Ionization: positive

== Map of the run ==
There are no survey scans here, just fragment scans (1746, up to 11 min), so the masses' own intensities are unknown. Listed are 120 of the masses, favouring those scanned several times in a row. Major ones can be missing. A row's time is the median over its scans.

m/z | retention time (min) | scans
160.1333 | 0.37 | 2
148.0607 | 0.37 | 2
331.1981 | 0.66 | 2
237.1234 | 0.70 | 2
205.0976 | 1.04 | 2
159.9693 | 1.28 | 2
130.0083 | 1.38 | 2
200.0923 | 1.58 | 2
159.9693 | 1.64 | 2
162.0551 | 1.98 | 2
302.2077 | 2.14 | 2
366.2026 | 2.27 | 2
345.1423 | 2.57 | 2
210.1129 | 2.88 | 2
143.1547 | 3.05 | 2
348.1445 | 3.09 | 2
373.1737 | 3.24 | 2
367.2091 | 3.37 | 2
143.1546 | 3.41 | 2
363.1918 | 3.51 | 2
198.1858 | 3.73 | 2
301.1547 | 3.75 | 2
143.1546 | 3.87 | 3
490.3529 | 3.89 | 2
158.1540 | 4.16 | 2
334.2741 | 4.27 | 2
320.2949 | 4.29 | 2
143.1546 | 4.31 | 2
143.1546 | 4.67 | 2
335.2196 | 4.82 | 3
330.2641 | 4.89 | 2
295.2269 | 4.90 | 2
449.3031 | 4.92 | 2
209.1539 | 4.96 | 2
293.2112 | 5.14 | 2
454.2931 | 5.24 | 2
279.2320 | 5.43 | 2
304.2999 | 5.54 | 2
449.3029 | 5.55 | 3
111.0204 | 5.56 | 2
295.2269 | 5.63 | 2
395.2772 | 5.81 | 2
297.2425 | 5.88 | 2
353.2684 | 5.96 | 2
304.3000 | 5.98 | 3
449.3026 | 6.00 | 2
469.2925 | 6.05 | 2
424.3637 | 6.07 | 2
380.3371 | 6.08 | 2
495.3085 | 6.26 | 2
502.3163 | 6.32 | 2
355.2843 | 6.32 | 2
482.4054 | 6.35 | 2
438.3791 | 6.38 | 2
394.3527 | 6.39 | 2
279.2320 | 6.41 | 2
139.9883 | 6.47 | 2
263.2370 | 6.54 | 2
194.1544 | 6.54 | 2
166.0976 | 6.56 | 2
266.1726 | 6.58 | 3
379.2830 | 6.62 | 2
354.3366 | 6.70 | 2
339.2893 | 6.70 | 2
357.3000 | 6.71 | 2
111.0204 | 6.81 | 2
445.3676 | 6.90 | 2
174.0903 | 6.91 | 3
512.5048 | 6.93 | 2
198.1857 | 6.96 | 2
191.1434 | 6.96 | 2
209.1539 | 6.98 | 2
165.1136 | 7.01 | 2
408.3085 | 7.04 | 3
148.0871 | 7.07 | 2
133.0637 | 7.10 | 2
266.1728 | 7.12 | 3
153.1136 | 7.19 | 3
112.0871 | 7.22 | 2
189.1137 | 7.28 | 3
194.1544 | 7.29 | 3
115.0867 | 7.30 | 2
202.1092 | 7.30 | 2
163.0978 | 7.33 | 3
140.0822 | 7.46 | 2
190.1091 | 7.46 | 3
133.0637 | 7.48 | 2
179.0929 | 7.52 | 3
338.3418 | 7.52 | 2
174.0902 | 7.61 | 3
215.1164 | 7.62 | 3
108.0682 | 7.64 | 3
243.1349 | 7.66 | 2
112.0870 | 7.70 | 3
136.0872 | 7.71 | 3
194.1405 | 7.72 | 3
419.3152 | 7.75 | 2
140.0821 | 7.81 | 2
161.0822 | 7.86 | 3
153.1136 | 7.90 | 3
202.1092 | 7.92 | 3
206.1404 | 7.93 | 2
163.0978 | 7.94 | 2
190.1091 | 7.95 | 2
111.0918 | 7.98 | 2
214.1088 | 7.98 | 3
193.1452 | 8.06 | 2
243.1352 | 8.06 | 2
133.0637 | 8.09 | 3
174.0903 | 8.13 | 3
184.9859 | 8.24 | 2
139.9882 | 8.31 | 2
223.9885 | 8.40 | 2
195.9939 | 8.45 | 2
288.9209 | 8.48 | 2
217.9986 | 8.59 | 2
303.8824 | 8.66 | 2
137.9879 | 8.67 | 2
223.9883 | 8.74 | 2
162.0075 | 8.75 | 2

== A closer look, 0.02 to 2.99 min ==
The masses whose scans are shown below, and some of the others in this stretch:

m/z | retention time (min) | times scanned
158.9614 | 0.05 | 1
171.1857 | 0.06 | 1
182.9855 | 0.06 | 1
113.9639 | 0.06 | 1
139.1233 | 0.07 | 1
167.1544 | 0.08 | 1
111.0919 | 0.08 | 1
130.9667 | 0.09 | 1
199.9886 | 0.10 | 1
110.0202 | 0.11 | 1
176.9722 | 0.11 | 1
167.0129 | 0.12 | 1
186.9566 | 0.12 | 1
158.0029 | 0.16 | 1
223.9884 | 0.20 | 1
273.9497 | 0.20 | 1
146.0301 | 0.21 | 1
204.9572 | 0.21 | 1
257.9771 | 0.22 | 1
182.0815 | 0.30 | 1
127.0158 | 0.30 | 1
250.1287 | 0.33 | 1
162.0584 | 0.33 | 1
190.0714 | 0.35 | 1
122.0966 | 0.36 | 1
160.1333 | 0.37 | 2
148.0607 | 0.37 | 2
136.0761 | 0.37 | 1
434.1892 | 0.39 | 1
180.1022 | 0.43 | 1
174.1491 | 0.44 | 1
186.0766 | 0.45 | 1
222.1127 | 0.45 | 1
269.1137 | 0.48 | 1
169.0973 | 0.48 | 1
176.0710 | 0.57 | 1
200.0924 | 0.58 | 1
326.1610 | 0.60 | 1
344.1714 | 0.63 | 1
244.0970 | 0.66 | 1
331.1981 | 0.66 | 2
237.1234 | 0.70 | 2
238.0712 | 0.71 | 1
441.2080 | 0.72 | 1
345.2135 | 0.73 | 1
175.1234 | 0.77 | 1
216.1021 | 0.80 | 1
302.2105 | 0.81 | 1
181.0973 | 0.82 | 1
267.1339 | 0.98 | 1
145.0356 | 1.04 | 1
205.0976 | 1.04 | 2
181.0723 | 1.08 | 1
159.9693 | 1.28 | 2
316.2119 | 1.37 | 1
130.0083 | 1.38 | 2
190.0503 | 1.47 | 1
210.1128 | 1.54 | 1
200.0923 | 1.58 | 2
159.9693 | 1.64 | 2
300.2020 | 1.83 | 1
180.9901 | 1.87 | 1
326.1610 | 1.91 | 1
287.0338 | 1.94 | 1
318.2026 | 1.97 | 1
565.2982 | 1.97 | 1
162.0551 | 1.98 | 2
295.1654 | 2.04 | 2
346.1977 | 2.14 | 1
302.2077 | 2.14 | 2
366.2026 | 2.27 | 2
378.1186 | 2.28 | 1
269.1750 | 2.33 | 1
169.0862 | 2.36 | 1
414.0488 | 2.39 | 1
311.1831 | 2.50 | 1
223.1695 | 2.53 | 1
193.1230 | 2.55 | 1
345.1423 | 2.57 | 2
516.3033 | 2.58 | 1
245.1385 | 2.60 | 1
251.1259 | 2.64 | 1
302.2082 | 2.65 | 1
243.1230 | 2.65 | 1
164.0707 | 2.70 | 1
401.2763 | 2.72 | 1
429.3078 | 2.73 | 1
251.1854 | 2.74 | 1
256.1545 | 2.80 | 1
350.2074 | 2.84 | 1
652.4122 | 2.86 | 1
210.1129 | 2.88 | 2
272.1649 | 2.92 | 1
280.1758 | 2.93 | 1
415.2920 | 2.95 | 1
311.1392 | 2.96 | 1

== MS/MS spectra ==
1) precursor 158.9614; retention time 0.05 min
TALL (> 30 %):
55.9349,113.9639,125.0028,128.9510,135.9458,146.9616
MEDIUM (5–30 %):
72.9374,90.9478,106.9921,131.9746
Reads as salt cluster ion.

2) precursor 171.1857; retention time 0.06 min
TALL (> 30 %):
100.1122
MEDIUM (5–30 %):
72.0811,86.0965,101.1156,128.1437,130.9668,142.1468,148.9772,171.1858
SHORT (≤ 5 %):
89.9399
Ion C10H23N2+, likely [M+H]+ of C10H22N2; structure open.
Peak assignments: 72.0811 C4H10N+ loss of C6H13N; 86.0965 C5H12N+ loss of C5H11N; 100.1122 C6H14N+ loss of C4H9N; 128.1437 C8H18N+ loss of C2H5N; 171.1858 precursor

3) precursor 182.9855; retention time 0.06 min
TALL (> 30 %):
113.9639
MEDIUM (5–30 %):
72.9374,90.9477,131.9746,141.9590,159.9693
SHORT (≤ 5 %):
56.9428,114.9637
Reads as inorganic or metal-containing ion.

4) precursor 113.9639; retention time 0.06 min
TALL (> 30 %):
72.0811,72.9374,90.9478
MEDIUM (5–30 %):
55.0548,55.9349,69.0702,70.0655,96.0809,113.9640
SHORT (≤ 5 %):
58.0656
Likely iron adduct ion: FeC2H4NO+. A better scan would help confirm this.

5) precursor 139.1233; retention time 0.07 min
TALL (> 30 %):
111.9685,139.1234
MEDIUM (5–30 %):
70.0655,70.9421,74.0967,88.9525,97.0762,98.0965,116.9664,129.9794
Ion formula probably C8H15N2+. The call may need more than this one scan.

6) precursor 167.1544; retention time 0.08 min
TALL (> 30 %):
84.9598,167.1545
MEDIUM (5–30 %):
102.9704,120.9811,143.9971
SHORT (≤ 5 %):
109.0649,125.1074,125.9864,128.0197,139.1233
Ion formula probably C10H19N2+. The call may need more than this one scan. Some main peaks are unassigned, so the spectrum may be mixed.

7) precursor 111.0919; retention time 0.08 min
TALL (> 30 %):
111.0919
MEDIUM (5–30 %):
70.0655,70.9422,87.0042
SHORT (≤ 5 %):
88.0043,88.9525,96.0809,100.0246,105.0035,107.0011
Composition C6H11N2+; not identified further. A better scan would help confirm this.

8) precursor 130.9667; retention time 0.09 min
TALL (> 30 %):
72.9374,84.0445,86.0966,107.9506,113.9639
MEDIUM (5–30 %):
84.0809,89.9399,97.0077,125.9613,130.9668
Likely iron adduct ion: FeC2H5NO2+.

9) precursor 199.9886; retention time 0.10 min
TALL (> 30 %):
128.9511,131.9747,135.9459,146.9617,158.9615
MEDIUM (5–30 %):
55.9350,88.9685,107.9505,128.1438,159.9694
Reads as inorganic or metal-containing ion.

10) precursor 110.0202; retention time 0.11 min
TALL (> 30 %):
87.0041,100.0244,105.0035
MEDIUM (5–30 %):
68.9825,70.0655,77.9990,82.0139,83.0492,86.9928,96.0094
Reads as inorganic or metal-containing ion.

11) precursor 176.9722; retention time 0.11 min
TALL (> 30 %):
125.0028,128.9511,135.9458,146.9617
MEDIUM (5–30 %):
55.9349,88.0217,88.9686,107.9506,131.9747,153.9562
Reads as inorganic or metal-containing ion.

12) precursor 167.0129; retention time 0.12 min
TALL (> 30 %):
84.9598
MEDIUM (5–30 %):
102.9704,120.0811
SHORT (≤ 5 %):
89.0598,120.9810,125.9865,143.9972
Reads as inorganic or metal-containing ion.

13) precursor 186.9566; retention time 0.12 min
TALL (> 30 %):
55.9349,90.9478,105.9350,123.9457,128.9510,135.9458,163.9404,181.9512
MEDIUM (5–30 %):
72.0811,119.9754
Reads as inorganic or metal-containing ion.

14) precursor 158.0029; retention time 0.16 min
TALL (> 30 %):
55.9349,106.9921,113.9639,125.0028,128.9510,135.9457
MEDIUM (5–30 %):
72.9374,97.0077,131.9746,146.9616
Reads as inorganic or metal-containing ion. A better scan would help confirm this.

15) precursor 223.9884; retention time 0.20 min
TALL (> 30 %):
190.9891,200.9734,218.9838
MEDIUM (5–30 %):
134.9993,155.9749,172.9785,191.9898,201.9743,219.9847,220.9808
Reads as metal adduct ion.

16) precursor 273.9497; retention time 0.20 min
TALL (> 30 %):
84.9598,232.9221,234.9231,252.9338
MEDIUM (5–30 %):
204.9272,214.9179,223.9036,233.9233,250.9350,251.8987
Reads as inorganic or metal-containing ion.

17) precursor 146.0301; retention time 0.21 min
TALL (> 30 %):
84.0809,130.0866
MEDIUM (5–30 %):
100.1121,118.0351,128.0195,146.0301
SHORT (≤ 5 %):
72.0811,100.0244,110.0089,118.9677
Likely magnesium adduct ion: MgC3H8NO4+.

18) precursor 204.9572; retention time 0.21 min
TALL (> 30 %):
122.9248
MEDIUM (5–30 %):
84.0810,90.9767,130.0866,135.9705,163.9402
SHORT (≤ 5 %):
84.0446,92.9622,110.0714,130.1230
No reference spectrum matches. Formula: undetermined.

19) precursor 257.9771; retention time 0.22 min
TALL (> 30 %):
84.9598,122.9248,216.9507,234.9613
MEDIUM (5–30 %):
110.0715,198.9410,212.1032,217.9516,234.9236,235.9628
Reads as inorganic or metal-containing ion.

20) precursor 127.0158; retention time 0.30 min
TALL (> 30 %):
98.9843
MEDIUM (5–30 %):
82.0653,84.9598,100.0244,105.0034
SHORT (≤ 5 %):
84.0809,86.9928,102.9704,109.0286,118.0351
Ion formula probably C2H8O4P+.
Ranked candidates for C2H7O4P [M+H]+: Ethyl dihydrogen phosphate, CCOP(=O)(O)O: 0.34; O=P(O)(O)CCO: 0.04; none of these: 0.62
Peak assignments: 98.9843 H4O4P+ loss of C2H4

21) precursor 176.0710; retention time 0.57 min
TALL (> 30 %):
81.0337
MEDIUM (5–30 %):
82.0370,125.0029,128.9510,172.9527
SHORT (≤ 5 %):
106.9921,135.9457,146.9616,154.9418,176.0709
Ion formula probably C10H10NO2+.
Peak assignments: 81.0337 C5H5O+ loss of C5H5NO; 176.0709 precursor

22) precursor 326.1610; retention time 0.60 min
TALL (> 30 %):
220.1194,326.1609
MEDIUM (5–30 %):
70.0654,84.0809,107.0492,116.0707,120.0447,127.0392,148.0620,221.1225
Ion formula probably C17H20N5O2+.
Ranked candidates for C17H19N5O2 [M+H]+: 4-[[[9-(oxan-2-yl)purin-6-yl]amino]methyl]phenol, Oc1ccc(CNc2ncnc3c2ncn3C2CCCCO2)cc1: 0.24; 2-[[[9-(oxan-2-yl)purin-6-yl]amino]methyl]phenol, Oc1ccccc1CNc1ncnc2c1ncn2C1CCCCO1: 0.03; none of these: 0.73
Peak assignments: 70.0654 C4H8N+; 84.0809 C5H10N+; 107.0492 C7H7O+; 116.0707 C5H10NO2+; 120.0447 C7H6NO+; 148.0620 C6H6N5+ loss of C11H14O2; 220.1194 C10H14N5O+ loss of C7H6O; 326.1609 precursor

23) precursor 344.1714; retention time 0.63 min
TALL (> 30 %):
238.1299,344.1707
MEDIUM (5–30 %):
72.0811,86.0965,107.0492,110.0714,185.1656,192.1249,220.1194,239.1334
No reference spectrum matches. Tentative formulas, best first: C17H22N5O3+ 0.36. By mass alone: 110.0714 C5H8N3+, 107.0492 C7H7O+, 86.0965 C5H12N+, 72.0811 C4H10N+.

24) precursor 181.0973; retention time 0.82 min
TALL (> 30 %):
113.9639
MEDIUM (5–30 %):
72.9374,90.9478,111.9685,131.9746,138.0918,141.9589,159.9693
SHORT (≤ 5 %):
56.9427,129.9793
Ion formula probably C9H13N2O2+. May be an in-source fragment. Some main peaks are unassigned, so the spectrum may be mixed.

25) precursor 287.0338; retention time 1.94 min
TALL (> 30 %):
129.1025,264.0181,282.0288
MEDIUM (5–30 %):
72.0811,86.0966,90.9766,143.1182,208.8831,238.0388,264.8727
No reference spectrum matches. Formula: undetermined. By mass alone: 86.0966 C5H12N+, 72.0811 C4H10N+. Often a marker: 86.0966 (leucine or isoleucine immonium); isomers are possible.

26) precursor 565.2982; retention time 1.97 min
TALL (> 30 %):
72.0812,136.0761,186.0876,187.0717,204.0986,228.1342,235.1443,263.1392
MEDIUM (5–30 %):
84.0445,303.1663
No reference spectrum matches. Formula: undetermined. By mass alone: 136.0761 C8H10NO+, 84.0445 C4H6NO+, 72.0812 C4H10N+. Often a marker: 136.0761 (tyrosine immonium), 84.0445 (glutamate or glutamine fragment); isomers are possible.

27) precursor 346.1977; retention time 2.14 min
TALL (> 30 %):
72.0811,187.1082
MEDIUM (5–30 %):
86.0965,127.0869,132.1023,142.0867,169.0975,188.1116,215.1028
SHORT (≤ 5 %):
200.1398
[M+H]+ of C15H27N3O6; a weak lead is Asp-Val-Leu, CC(C)CC(NC(=O)C(NC(=O)C(N)CC(=O)O)C(C)C)C(=O)O or something close to it. Likely class: Polypeptides.
Ranked candidates for C15H27N3O6 [M+H]+: Asp-Val-Leu, CC(C)CC(NC(=O)C(NC(=O)C(N)CC(=O)O)C(C)C)C(=O)O: 0.29; Asp-Val-Ile, CCC(C)C(NC(=O)C(NC(=O)C(N)CC(=O)O)C(C)C)C(=O)O: 0.12; none of these: 0.59
Peak assignments: 72.0811 C4H10N+; 86.0965 C5H12N+; 127.0869 C6H11N2O+; 132.1023 C6H14NO2+; 142.0867 C7H12NO2+; 169.0975 C8H13N2O2+ loss of C7H15NO4; 187.1082 C8H15N2O3+ loss of C7H13NO3; 215.1028 C9H15N2O4+ loss of C6H13NO2

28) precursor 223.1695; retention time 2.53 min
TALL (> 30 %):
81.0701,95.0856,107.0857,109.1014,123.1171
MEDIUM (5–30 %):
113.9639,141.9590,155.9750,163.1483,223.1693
Ion C14H23O2+, likely [M+H]+ of C14H22O2; structure open.
Peak assignments: 81.0701 C6H9+ loss of C8H14O2; 95.0856 C7H11+ loss of C7H12O2; 107.0857 C8H11+ loss of C6H12O2; 109.1014 C8H13+ loss of C6H10O2; 123.1171 C9H15+ loss of C5H8O2; 163.1483 C12H19+ loss of C2H4O2; 223.1693 precursor

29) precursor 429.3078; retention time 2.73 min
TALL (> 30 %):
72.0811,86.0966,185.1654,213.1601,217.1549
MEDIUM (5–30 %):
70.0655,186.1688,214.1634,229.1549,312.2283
Ion C21H41N4O5+, likely [M+H]+ of C21H40N4O5; structure open. A better scan would help confirm this.
Peak assignments: 70.0655 C4H8N+; 72.0811 C4H10N+; 86.0966 C5H12N+; 185.1654 C10H21N2O+; 213.1601 C11H21N2O2+; 217.1549 C10H21N2O3+; 229.1549 C11H21N2O3+; 312.2283 C16H30N3O3+ loss of C5H11NO2

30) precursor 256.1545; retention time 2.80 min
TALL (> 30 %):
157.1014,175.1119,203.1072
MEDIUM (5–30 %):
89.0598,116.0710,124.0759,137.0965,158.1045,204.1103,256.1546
Composition C13H22NO4+; not identified further.
Peak assignments: 89.0598 C4H9O2+ loss of C9H13NO2; 137.0965 C9H13O+ loss of C4H9NO3; 157.1014 C12H13+; 175.1119 C12H15O+; 203.1072 C13H15O2+ loss of 2 H2O + NH3; 256.1546 precursor

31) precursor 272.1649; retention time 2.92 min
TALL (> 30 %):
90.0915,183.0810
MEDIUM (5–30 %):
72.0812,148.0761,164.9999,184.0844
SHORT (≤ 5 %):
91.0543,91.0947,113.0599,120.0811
Ion C17H22NO2+, likely [M+H]+ of C17H21NO2; structure open. Likely class: Benzene and substituted derivatives.
Ranked candidates for C17H21NO2 [M+H]+: CN(C)CCOC(c1ccccc1)c1ccccc1O (in silico): 0.17; none of these: 0.83
Peak assignments: 72.0812 C4H10N+; 90.0915 C4H12NO+ loss of C13H10O; 148.0761 C9H10NO+ loss of C8H12O; 183.0810 C13H11O+ loss of C4H11NO

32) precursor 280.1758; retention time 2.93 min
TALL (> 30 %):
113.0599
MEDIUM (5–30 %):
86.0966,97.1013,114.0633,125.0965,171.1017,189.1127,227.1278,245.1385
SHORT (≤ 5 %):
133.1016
Ion C12H26NO6+, likely [M+NH4]+ of C12H22O6; structure open.
Peak assignments: 97.1013 C7H13+ loss of C5H13NO6; 113.0599 C6H9O2+; 125.0965 C8H13O+; 171.1017 C9H15O3+; 189.1127 C9H17O4+ loss of C3H9NO2; 227.1278 C12H19O4+ loss of 2 H2O + NH3; 245.1385 C12H21O5+ loss of H2O + NH3

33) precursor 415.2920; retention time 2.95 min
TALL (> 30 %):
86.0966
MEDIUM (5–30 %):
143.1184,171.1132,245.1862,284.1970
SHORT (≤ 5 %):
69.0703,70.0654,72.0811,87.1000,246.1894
[M+H]+ of C20H38N4O5; a weak lead is CC(C)CC(NC(=O)C(CC(C)C)NC(=O)C(NC(=O)C(C)N)C(C)C)C(=O)O or something close to it. Likely class: Polypeptides.
Peak assignments: 69.0703 C5H9+; 70.0654 C4H8N+; 86.0966 C5H12N+; 143.1184 C7H15N2O+; 171.1132 C8H15N2O2+; 245.1862 C12H25N2O3+ loss of C8H14N2O2; 284.1970 C14H26N3O3+ loss of C6H13NO2

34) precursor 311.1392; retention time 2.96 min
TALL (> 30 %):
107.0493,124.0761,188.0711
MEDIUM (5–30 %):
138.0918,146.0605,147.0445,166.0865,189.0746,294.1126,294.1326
Ion C18H19N2O3+, likely [M+H]+ of C18H18N2O3; structure open.
Peak assignments: 107.0493 C7H7O+; 124.0761 C7H10NO+ loss of C11H9NO2; 138.0918 C8H12NO+ loss of C10H7NO2; 146.0605 C9H8NO+ loss of C9H11NO2; 147.0445 C9H7O2+ loss of C9H12N2O; 166.0865 C9H12NO2+ loss of C9H7NO; 188.0711 C11H10NO2+ loss of C7H9NO; 294.1126 C18H16NO3+ loss of NH3

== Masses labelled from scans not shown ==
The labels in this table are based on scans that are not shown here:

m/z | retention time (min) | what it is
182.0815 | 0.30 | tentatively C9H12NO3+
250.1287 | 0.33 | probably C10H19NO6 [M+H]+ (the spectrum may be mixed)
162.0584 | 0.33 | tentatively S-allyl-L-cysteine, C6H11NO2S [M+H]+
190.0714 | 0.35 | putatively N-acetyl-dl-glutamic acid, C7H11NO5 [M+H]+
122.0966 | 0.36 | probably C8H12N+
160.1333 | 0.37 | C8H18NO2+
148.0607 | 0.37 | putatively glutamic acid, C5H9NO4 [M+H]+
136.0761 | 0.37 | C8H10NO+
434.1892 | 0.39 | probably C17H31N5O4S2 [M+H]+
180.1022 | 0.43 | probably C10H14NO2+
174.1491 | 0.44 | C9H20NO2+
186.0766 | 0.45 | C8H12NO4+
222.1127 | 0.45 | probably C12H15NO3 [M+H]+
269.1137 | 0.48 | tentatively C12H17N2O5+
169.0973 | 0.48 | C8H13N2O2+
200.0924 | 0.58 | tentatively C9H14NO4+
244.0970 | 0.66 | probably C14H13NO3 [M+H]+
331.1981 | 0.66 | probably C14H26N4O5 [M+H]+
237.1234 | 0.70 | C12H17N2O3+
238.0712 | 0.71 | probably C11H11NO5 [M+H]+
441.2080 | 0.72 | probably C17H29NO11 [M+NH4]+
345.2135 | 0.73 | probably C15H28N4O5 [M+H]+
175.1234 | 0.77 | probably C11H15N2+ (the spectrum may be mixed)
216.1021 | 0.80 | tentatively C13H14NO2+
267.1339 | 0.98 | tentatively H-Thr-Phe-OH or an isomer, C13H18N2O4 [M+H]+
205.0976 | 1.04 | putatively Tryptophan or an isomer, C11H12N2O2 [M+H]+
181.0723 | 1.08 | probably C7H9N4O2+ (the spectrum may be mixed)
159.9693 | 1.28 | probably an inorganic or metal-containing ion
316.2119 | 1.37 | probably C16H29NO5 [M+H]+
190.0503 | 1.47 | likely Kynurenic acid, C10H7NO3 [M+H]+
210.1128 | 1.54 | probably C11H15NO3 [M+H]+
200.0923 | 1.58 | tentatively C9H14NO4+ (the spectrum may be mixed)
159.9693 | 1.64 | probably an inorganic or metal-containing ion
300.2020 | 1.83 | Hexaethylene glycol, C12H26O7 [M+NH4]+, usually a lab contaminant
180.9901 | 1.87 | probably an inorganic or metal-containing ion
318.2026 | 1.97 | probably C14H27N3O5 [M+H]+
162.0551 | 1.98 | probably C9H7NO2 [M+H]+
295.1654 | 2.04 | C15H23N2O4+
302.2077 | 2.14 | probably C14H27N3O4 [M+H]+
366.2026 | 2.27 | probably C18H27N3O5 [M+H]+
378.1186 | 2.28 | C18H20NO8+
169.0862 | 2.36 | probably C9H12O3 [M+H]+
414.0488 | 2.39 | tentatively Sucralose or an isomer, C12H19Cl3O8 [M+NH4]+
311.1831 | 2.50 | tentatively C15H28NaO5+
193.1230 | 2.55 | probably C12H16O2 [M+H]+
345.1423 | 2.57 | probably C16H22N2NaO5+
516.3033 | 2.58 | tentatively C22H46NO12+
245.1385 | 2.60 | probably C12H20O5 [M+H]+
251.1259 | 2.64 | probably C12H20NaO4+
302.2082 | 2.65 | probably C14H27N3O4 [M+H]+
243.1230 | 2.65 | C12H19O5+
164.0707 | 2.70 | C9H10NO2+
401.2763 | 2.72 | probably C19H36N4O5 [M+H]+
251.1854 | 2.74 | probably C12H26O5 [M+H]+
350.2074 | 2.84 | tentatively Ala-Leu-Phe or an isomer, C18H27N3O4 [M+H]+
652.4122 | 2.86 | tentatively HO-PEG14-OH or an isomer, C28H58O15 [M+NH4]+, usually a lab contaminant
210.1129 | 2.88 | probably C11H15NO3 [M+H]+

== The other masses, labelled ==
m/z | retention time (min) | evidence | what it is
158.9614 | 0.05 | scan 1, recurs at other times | probably a salt cluster ion (perhaps background, or a peak's tail)
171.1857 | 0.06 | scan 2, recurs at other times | probably C10H22N2 [M+H]+ (perhaps background, or a peak's tail)
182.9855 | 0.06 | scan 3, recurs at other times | probably an inorganic or metal-containing ion (perhaps background, or a peak's tail)
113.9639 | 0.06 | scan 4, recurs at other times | probably an iron adduct ion (perhaps background, or a peak's tail)
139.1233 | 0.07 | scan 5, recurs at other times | tentatively C8H15N2+ (perhaps background, or a peak's tail)
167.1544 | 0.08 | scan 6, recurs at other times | tentatively C10H19N2+ (the spectrum may be mixed) (perhaps background, or a peak's tail)
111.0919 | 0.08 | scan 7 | probably C6H11N2+
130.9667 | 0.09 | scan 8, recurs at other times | probably an iron adduct ion (perhaps background, or a peak's tail)
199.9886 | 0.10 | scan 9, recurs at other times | probably an inorganic or metal-containing ion (perhaps background, or a peak's tail)
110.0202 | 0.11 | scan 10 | probably an inorganic or metal-containing ion
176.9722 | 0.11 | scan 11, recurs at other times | probably an inorganic or metal-containing ion (perhaps background, or a peak's tail)
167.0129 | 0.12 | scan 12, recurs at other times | probably an inorganic or metal-containing ion (perhaps background, or a peak's tail)
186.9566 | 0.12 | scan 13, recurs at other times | probably an inorganic or metal-containing ion (perhaps background, or a peak's tail)
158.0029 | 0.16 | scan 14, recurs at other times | probably an inorganic or metal-containing ion (perhaps background, or a peak's tail)
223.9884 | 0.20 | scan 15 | probably a metal adduct ion
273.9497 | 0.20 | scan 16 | probably an inorganic or metal-containing ion
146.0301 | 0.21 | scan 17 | probably a magnesium adduct ion
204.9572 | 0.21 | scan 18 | no label
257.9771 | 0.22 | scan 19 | probably an inorganic or metal-containing ion
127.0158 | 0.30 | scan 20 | tentatively C2H8O4P+
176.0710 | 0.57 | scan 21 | tentatively C10H10NO2+
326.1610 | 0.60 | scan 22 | tentatively C17H20N5O2+
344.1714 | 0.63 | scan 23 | no label
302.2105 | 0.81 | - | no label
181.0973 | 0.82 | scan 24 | tentatively C9H13N2O2+ (the spectrum may be mixed)
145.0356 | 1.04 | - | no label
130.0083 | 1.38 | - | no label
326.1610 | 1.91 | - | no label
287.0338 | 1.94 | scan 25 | no label
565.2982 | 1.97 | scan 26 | no label
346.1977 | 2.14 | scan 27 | tentatively Asp-Val-Leu or an isomer, C15H27N3O6 [M+H]+
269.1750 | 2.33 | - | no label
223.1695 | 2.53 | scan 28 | probably C14H22O2 [M+H]+
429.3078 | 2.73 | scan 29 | probably C21H40N4O5 [M+H]+
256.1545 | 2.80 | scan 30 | C13H22NO4+
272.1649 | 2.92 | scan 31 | probably C17H21NO2 [M+H]+
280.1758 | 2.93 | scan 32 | probably C12H22O6 [M+NH4]+
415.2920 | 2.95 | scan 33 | tentatively CC(C)CC(NC(=O)C(CC(C)C)NC(=O)C(NC(=O)C(C)N)C(C)C)C(=O)O or an isomer, C20H38N4O5 [M+H]+
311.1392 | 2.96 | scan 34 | probably C18H18N2O3 [M+H]+